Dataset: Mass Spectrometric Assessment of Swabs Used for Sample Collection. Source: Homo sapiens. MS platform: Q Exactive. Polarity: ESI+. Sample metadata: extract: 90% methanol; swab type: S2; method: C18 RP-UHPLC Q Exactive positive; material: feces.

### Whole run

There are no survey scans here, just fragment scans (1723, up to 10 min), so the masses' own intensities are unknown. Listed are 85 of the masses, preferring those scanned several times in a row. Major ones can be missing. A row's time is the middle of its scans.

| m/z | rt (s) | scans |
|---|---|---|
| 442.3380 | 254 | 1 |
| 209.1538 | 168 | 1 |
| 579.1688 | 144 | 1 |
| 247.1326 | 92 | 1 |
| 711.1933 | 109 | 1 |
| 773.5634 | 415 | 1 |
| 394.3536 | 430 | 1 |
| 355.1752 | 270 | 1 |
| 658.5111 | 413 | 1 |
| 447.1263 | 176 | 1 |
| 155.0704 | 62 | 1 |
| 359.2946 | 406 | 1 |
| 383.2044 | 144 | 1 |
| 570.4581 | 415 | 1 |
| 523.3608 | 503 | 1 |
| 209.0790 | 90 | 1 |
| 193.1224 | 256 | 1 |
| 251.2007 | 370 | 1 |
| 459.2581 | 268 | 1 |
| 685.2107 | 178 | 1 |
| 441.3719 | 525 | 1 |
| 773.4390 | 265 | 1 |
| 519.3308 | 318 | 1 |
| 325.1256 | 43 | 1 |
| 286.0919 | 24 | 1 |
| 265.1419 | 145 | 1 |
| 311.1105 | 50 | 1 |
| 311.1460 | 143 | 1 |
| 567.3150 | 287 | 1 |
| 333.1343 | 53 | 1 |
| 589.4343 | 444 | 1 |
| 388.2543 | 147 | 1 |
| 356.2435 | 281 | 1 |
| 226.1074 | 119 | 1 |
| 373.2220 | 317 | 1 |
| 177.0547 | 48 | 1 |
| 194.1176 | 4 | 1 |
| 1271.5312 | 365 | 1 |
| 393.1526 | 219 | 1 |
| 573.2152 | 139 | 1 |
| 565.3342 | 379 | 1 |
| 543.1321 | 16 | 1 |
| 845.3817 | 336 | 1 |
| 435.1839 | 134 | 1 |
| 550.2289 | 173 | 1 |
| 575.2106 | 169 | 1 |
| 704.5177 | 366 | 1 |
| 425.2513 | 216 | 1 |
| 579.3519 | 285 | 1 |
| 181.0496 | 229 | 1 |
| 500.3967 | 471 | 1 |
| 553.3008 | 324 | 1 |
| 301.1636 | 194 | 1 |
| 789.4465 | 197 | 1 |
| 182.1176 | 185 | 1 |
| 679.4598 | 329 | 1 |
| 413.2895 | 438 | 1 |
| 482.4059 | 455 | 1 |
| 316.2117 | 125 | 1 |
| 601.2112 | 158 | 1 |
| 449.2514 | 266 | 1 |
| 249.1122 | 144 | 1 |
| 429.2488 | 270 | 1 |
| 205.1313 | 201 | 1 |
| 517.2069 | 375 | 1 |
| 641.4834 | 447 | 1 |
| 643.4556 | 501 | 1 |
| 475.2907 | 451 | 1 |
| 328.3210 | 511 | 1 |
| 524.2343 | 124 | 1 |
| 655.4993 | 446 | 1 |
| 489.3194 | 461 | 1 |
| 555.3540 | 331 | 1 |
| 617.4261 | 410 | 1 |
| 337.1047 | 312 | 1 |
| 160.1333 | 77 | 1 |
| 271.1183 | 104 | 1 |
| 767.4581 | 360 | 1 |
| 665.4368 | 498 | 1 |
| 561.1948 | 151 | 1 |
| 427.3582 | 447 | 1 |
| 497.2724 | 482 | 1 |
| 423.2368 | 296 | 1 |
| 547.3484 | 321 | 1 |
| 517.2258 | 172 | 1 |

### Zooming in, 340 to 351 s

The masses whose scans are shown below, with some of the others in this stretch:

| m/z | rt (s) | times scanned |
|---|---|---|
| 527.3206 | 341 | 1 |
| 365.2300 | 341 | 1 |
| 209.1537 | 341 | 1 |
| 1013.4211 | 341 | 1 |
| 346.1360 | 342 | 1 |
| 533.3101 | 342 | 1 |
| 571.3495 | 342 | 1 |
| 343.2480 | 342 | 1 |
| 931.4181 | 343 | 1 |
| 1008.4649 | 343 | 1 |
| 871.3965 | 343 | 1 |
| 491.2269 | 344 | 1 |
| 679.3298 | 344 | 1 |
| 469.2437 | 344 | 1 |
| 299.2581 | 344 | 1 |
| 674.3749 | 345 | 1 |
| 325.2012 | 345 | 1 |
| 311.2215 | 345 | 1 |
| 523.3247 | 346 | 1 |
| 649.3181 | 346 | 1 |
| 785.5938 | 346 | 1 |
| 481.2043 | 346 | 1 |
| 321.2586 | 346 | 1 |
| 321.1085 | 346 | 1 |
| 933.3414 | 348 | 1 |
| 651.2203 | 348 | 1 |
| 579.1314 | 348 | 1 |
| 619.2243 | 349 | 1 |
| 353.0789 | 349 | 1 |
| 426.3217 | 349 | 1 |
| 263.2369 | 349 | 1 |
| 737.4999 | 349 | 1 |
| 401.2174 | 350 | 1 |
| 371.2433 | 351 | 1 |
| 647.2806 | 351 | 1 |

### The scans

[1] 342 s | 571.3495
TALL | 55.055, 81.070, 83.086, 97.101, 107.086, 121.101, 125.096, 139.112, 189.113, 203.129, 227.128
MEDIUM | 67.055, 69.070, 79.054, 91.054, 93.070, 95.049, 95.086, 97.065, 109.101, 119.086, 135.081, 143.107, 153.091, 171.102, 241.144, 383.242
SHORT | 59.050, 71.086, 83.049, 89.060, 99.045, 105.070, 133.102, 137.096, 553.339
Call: Low-mass fragments fit 171.102 C9H15O3+, 139.112 C9H15O+, 137.096 C9H13O+, 135.081 C9H11O+, 133.102 C10H13+, 125.096 C8H13O+, 121.101 C9H13+, 119.086 C9H11+, 109.101 C8H13+, 107.086 C8H11+, 105.070 C8H9+, 99.045 C5H7O2+, 97.101 C7H13+, 97.065 C6H9O+, 95.086 C7H11+, 95.049 C6H7O+, 93.070 C7H9+, 91.054 C7H7+, 89.060 C4H9O2+, 83.086 C6H11+, 83.049 C5H7O+, 81.070 C6H9+, 79.054 C6H7+, 71.086 C5H11+, 69.070 C5H9+, 67.055 C5H7+, 59.050 C3H7O+, 55.055 C4H7+. Tentative formulas, best first: C30H51O10+, score 0.38; C31H47N4O6+, score 0.20. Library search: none.

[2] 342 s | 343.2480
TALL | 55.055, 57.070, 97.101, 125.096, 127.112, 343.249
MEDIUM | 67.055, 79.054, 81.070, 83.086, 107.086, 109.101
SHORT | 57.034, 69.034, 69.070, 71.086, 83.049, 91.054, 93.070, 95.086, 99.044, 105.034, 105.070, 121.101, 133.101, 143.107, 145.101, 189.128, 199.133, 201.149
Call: Tentative composition C19H35O5+.
Assigned peaks: 55.055: C4H7+; 57.070: C4H9+; 67.055: C5H7+; 69.070: C5H9+; 79.054: C6H7+; 81.070: C6H9+; 83.086: C6H11+; 95.086: C7H11+; 97.101: C7H13+; 107.086: C8H11+; 109.101: C8H13+; 121.101: C9H13+; 125.096: C8H13O+; 127.112: C8H15O+; 143.107: C8H15O2+; 199.133: C11H19O3+; 201.149: C11H21O3+; 343.249: C19H35O5+ precursor

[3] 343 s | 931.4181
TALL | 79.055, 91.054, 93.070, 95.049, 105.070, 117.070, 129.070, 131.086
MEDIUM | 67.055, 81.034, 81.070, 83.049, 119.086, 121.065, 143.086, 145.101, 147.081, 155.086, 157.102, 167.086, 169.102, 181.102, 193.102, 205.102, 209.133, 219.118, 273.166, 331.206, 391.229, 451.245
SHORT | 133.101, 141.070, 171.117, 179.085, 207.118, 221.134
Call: Low-mass fragments fit 171.117 C13H15+, 169.102 C13H13+, 157.102 C12H13+, 155.086 C12H11+, 145.101 C11H13+, 143.086 C11H11+, 141.070 C11H9+, 133.101 C10H13+, 131.086 C10H11+, 129.070 C10H9+, 121.065 C8H9O+, 119.086 C9H11+, 117.070 C9H9+, 105.070 C8H9+, 95.049 C6H7O+, 93.070 C7H9+, 91.054 C7H7+, 83.049 C5H7O+, 81.070 C6H9+, 81.034 C5H5O+, 79.055 C6H7+, 67.055 C5H7+. Commonly read as 91.054 (benzyl or tropylium), though other structures fit. Formula: undetermined. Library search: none.

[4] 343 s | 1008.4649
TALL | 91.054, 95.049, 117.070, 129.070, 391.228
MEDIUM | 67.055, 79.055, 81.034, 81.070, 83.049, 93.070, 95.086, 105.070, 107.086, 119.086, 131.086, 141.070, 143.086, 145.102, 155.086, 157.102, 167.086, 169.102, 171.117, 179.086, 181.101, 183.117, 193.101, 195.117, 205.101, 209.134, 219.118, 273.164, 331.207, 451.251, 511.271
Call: Low-mass fragments fit 171.117 C13H15+, 169.102 C13H13+, 157.102 C12H13+, 155.086 C12H11+, 145.102 C11H13+, 143.086 C11H11+, 141.070 C11H9+, 131.086 C10H11+, 129.070 C10H9+, 119.086 C9H11+, 117.070 C9H9+, 107.086 C8H11+, 105.070 C8H9+, 95.086 C7H11+, 95.049 C6H7O+, 93.070 C7H9+, 91.054 C7H7+, 83.049 C5H7O+, 81.070 C6H9+, 81.034 C5H5O+, 79.055 C6H7+, 67.055 C5H7+. Commonly read as 91.054 (benzyl or tropylium), though other structures fit. Formula: undetermined. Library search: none.

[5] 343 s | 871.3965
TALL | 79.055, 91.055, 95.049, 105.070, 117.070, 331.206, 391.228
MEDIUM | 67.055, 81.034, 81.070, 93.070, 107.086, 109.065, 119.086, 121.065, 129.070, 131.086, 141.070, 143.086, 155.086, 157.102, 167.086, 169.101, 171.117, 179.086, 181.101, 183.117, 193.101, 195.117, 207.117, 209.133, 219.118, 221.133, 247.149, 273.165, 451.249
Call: Low-mass fragments fit 171.117 C13H15+, 169.101 C13H13+, 157.102 C12H13+, 155.086 C12H11+, 143.086 C11H11+, 141.070 C11H9+, 131.086 C10H11+, 129.070 C10H9+, 121.065 C8H9O+, 119.086 C9H11+, 117.070 C9H9+, 109.065 C7H9O+, 107.086 C8H11+, 105.070 C8H9+, 95.049 C6H7O+, 93.070 C7H9+, 91.055 C7H7+, 81.070 C6H9+, 81.034 C5H5O+, 79.055 C6H7+, 67.055 C5H7+. Commonly read as 91.055 (benzyl or tropylium), though other structures fit. Formula: undetermined. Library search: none.

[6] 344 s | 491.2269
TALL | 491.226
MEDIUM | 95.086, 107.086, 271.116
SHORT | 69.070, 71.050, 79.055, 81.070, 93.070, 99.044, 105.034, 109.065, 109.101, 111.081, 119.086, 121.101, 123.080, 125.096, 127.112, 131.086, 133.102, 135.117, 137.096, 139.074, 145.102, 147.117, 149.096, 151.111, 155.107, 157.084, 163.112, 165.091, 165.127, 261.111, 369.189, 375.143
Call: Likely formula C24H36O9 ([M+Na]+, ion C24H36NaO9+). A better scan would help confirm this.
Assigned peaks: 69.070: C5H9+; 71.050: C4H7O+; 79.055: C6H7+; 81.070: C6H9+; 93.070: C7H9+; 95.086: C7H11+; 99.044: C5H7O2+; 105.034: C7H5O+; 107.086: C8H11+; 109.065: C7H9O+; 109.101: C8H13+; 111.081: C7H11O+; 119.086: C9H11+; 121.101: C9H13+; 123.080: C8H11O+; 125.096: C8H13O+; 127.112: C8H15O+; 131.086: C10H11+; 133.102: C10H13+; 135.117: C10H15+; 137.096: C9H13O+; 145.102: C11H13+; 147.117: C11H15+; 149.096: C10H13O+; 151.111: C10H15O+; 155.107: C9H15O2+; 157.084: C6H14NaO3+; 163.112: C11H15O+; 165.091: C10H13O2+; 165.127: C11H17O+; 261.111: C13H18NaO4+; 271.116: C11H20NaO6+; 369.189: C17H30NaO7+; 375.143: C18H24NaO7+; 491.226: C24H36NaO9+ precursor

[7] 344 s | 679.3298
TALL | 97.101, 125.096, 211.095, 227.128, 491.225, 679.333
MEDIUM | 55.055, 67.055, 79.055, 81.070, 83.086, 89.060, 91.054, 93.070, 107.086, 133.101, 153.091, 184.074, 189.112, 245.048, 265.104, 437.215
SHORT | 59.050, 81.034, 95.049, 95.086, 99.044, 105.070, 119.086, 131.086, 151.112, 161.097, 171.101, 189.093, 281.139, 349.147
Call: Low-mass fragments fit 151.112 C10H15O+, 133.101 C10H13+, 131.086 C10H11+, 125.096 C8H13O+, 119.086 C9H11+, 107.086 C8H11+, 105.070 C8H9+, 99.044 C5H7O2+, 97.101 C7H13+, 95.086 C7H11+, 95.049 C6H7O+, 93.070 C7H9+, 91.054 C7H7+, 89.060 C4H9O2+, 83.086 C6H11+, 81.070 C6H9+, 81.034 C5H5O+, 79.055 C6H7+, 67.055 C5H7+, 59.050 C3H7O+, 55.055 C4H7+. Commonly read as 91.054 (benzyl or tropylium), though other structures fit. Tentative formulas, best first: C33H52NaO13+, score 0.14. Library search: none.

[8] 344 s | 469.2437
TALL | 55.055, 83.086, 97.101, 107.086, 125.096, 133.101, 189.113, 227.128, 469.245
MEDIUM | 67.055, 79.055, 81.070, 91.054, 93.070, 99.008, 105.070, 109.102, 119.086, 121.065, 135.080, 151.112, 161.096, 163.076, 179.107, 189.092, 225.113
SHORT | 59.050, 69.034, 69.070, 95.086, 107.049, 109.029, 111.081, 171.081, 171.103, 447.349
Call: Comes out with scan 6, and together they fit one molecule, C24H36O9, as [M+Na]+ there and [M+H]+ here. The ion is then C24H37O9+.
Assigned peaks: 55.055: C4H7+; 59.050: C3H7O+; 67.055: C5H7+; 69.034: C4H5O+; 69.070: C5H9+; 79.055: C6H7+; 81.070: C6H9+; 83.086: C6H11+; 91.054: C7H7+; 93.070: C7H9+; 95.086: C7H11+; 97.101: C7H13+; 99.008: C4H3O3+; 105.070: C8H9+; 107.049: C7H7O+; 107.086: C8H11+; 109.029: C6H5O2+; 109.102: C8H13+; 111.081: C7H11O+; 119.086: C9H11+; 121.065: C8H9O+; 125.096: C8H13O+; 133.101: C10H13+; 135.080: C9H11O+; 151.112: C10H15O+; 161.096: C11H13O+; 163.076: C10H11O2+; 171.081: C12H11O+; 171.103: C9H15O3+; 179.107: C11H15O2+; 189.092: C12H13O2+; 189.113: C9H17O4+; 225.113: C12H17O4+; 227.128: C12H19O4+; 469.245: C24H37O9+ precursor

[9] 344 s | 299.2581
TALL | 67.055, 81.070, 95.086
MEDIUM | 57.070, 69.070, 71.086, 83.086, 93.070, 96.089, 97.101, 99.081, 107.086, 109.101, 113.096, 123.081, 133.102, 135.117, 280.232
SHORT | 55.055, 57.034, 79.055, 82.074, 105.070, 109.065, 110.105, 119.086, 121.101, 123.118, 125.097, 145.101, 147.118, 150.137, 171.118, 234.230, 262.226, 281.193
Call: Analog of FA 18:2; mass difference +18.0106, +H2O. That gives C18H35O3+. Treat the relationship as a lead only.
Assigned peaks: 55.055: C4H7+; 57.070: C4H9+; 67.055: C5H7+; 69.070: C5H9+; 71.086: C5H11+; 79.055: C6H7+; 81.070: C6H9+; 83.086: C6H11+; 93.070: C7H9+; 95.086: C7H11+; 97.101: C7H13+; 99.081: C6H11O+; 105.070: C8H9+; 107.086: C8H11+; 109.065: C7H9O+; 109.101: C8H13+; 113.096: C7H13O+; 119.086: C9H11+; 121.101: C9H13+; 123.081: C8H11O+; 123.118: C9H15+; 125.097: C8H13O+; 133.102: C10H13+; 135.117: C10H15+; 145.101: C11H13+; 147.118: C11H15+

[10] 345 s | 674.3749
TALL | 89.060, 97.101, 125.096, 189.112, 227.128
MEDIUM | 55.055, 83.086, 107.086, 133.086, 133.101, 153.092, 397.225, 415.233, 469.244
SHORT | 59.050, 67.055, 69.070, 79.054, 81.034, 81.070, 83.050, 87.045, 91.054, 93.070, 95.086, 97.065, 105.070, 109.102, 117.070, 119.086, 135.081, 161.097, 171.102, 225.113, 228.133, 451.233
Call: Tentative formulas, best first: C33H56NO13+, score 0.70. The first would be C33H52O13 as [M+NH4]+. Assuming C33H56NO13+: fragments: 469.244 C24H37O9+, 451.233 C24H35O8+, 415.233 C21H35O8+, 227.128 C12H19O4+, 225.113 C12H17O4+, 189.112 C9H17O4+, 171.102 C9H15O3+, 161.097 C11H13O+, 153.092 C9H13O2+, 135.081 C9H11O+, 133.101 C10H13+, 133.086 C6H13O3+, 125.096 C8H13O+, 119.086 C9H11+, 117.070 C9H9+, 109.102 C8H13+, 107.086 C8H11+, 97.101 C7H13+, 97.065 C6H9O+, 95.086 C7H11+, 93.070 C7H9+, 91.054 C7H7+, 89.060 C4H9O2+, 87.045 C4H7O2+, 83.086 C6H11+, 83.050 C5H7O+, 81.070 C6H9+, 81.034 C5H5O+, 79.054 C6H7+, 69.070 C5H9+, 67.055 C5H7+, 59.050 C3H7O+, 55.055 C4H7+. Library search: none.

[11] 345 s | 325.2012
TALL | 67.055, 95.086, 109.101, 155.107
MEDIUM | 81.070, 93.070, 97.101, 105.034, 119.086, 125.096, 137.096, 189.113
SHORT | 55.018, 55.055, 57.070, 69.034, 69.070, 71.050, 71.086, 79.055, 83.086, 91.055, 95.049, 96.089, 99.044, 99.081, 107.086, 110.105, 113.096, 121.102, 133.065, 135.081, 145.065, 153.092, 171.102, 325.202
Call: Tentative composition C18H29O5+.
Assigned peaks: 55.055: C4H7+; 67.055: C5H7+; 69.034: C4H5O+; 69.070: C5H9+; 71.050: C4H7O+; 79.055: C6H7+; 81.070: C6H9+; 83.086: C6H11+; 91.055: C7H7+; 93.070: C7H9+; 95.049: C6H7O+; 95.086: C7H11+; 97.101: C7H13+; 105.034: C7H5O+; 107.086: C8H11+; 109.101: C8H13+; 119.086: C9H11+; 125.096: C8H13O+; 137.096: C9H13O+; 145.065: C10H9O+; 153.092: C9H13O2+; 155.107: C9H15O2+; 171.102: C9H15O3+; 189.113: C9H17O4+; 325.202: C18H29O5+ precursor

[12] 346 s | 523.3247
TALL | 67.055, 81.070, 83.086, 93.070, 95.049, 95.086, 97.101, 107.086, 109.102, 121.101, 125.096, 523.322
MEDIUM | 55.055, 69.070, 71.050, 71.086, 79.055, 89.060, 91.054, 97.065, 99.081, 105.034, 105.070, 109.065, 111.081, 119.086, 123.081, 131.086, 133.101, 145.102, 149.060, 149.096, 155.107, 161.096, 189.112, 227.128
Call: Low-mass fragments fit 155.107 C9H15O2+, 149.096 C10H13O+, 145.102 C11H13+, 133.101 C10H13+, 131.086 C10H11+, 125.096 C8H13O+, 123.081 C8H11O+, 121.101 C9H13+, 119.086 C9H11+, 111.081 C7H11O+, 109.102 C8H13+, 109.065 C7H9O+, 107.086 C8H11+, 105.070 C8H9+, 99.081 C6H11O+, 97.101 C7H13+, 97.065 C6H9O+, 95.086 C7H11+, 95.049 C6H7O+, 93.070 C7H9+, 91.054 C7H7+, 89.060 C4H9O2+, 83.086 C6H11+, 81.070 C6H9+, 79.055 C6H7+, 71.086 C5H11+, 71.050 C4H7O+, 69.070 C5H9+, 67.055 C5H7+, 55.055 C4H7+. Commonly read as 89.060 (polyethylene glycol unit), though other structures fit. Tentative formulas, best first: C29H47O8+, score 0.25. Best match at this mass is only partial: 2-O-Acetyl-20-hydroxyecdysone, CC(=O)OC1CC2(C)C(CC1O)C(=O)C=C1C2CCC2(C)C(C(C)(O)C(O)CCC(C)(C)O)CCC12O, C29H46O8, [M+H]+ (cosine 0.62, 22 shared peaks). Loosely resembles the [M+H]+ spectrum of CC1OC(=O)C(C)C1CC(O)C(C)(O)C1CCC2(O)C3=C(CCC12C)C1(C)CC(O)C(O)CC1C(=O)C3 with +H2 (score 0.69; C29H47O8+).

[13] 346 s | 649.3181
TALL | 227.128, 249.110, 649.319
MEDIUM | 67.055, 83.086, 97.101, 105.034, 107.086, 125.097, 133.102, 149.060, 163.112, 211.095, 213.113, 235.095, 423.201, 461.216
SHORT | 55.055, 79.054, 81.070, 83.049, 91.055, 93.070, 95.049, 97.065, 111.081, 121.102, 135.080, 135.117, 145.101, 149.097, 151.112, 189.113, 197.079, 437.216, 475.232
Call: Low-mass fragments fit 163.112 C11H15O+, 151.112 C10H15O+, 149.097 C10H13O+, 135.117 C10H15+, 133.102 C10H13+, 125.097 C8H13O+, 121.102 C9H13+, 111.081 C7H11O+, 107.086 C8H11+, 97.101 C7H13+, 97.065 C6H9O+, 95.049 C6H7O+, 93.070 C7H9+, 83.086 C6H11+, 81.070 C6H9+, 79.054 C6H7+, 67.055 C5H7+, 55.055 C4H7+. Tentative formulas, best first: C32H50NaO12+, score 0.16. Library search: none.

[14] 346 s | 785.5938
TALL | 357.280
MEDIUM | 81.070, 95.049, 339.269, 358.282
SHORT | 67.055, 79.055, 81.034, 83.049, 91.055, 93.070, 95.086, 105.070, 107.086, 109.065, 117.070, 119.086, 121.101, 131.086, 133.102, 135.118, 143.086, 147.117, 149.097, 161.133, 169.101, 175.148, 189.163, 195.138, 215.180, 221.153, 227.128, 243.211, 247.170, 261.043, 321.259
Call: Composition C48H81O8+; not identified further. Class: Steroids and steroid derivatives.
Assigned peaks: 67.055: C5H7+; 79.055: C6H7+; 81.034: C5H5O+; 81.070: C6H9+; 91.055: C7H7+; 93.070: C7H9+; 95.049: C6H7O+; 95.086: C7H11+; 105.070: C8H9+; 107.086: C8H11+; 119.086: C9H11+; 121.101: C9H13+; 131.086: C10H11+; 133.102: C10H13+; 135.118: C10H15+; 161.133: C12H17+; 175.148: C13H19+; 189.163: C14H21+; 195.138: C12H19O2+; 215.180: C16H23+; 221.153: C14H21O2+; 227.128: C12H19O4+; 247.170: C16H23O2+; 339.269: C24H35O+; 357.280: C24H37O2+

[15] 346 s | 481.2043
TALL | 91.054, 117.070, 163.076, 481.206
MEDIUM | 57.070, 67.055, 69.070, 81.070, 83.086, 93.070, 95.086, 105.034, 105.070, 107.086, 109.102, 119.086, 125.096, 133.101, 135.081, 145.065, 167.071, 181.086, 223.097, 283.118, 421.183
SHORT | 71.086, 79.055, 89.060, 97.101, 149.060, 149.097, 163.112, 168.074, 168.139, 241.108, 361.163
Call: Precursor loses C2H4O2 to 421.183. Low-mass fragments fit 168.139 C10H18NO+, 149.097 C10H13O+, 135.081 C9H11O+, 133.101 C10H13+, 125.096 C8H13O+, 119.086 C9H11+, 117.070 C9H9+, 109.102 C8H13+, 107.086 C8H11+, 105.070 C8H9+, 97.101 C7H13+, 95.086 C7H11+, 93.070 C7H9+, 91.054 C7H7+, 89.060 C4H9O2+, 83.086 C6H11+, 81.070 C6H9+, 79.055 C6H7+, 69.070 C5H9+, 67.055 C5H7+, 57.070 C4H9+. Commonly read as 91.054 (benzyl or tropylium), though other structures fit. Tentative formulas, best first: C22H34NaO10+, score 0.37; C28H33O5S+, score 0.18; C19H33N2O12+, score 0.12. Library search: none.

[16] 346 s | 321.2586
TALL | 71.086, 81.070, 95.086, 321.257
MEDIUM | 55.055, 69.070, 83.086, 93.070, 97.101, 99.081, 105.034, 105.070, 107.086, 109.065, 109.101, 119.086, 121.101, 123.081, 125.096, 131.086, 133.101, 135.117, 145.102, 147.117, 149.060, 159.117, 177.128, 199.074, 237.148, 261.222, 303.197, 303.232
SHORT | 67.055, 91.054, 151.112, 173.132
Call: Composition C24H33+; not identified further. A better scan would help confirm this.
Assigned peaks: 55.055: C4H7+; 67.055: C5H7+; 69.070: C5H9+; 71.086: C5H11+; 81.070: C6H9+; 83.086: C6H11+; 91.054: C7H7+; 93.070: C7H9+; 95.086: C7H11+; 97.101: C7H13+; 105.070: C8H9+; 107.086: C8H11+; 109.101: C8H13+; 119.086: C9H11+; 121.101: C9H13+; 131.086: C10H11+; 133.101: C10H13+; 135.117: C10H15+; 145.102: C11H13+; 147.117: C11H15+; 159.117: C12H15+; 173.132: C13H17+; 321.257: C24H33+ precursor

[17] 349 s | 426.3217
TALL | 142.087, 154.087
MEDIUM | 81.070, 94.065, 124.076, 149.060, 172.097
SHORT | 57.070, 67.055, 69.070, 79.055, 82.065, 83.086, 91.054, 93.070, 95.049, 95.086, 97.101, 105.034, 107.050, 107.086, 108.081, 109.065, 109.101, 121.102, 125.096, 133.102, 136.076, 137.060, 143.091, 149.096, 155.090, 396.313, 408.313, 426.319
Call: Tentative composition C24H44NO5+.
Assigned peaks: 81.070: C6H9+; 82.065: C5H8N+; 94.065: C6H8N+; 105.034: C7H5O+; 108.081: C7H10N+; 124.076: C7H10NO+; 136.076: C8H10NO+; 137.060: C8H9O2+; 142.087: C7H12NO2+; 149.060: C9H9O2+; 154.087: C8H12NO2+; 172.097: C8H14NO3+; 426.319: C24H44NO5+ precursor

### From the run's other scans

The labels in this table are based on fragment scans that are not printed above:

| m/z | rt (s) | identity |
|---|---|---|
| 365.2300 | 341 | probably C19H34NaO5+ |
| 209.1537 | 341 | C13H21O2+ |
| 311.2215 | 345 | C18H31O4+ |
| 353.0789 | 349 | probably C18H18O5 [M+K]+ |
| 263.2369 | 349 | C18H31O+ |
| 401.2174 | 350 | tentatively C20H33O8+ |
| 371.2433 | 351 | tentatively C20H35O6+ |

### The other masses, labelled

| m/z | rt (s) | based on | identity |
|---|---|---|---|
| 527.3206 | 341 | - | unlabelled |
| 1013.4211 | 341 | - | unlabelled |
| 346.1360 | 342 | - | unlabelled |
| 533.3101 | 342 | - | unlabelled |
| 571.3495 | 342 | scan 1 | unlabelled |
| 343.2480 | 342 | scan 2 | tentatively C19H35O5+ |
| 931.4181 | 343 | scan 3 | unlabelled |
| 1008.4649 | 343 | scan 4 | unlabelled |
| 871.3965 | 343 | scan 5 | unlabelled |
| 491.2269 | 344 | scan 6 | probably C24H36O9 [M+Na]+ |
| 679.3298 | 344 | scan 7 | unlabelled |
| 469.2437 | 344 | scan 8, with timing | probably [M+H]+ of the molecule that gives 491.2269 (C24H36O9) |
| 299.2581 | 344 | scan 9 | C18H35O3+ |
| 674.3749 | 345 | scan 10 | unlabelled |
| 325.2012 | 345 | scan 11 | tentatively C18H29O5+ |
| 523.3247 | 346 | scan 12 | unlabelled |
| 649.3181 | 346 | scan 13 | unlabelled |
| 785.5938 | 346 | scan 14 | C48H81O8+ |
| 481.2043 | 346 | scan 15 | unlabelled |
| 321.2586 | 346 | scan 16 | probably C24H33+ |
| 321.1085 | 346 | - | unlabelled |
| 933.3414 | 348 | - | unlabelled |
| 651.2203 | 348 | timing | probably [2M+Na]+ of the molecule that gives 353.0789 (C18H18O5) |
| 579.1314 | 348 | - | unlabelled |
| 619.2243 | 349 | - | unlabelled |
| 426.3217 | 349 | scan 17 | tentatively C24H44NO5+ |
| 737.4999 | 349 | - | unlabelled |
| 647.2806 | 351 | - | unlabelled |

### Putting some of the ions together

- At 344 s, 2 masses probably come from one molecule, C24H36O9: 491.2269 [M+Na]+ and 469.2437 [M+H]+.
- At 349 s, 2 masses probably come from one molecule, C18H18O5: 353.0789 [M+K]+ and 651.2203 [2M+Na]+.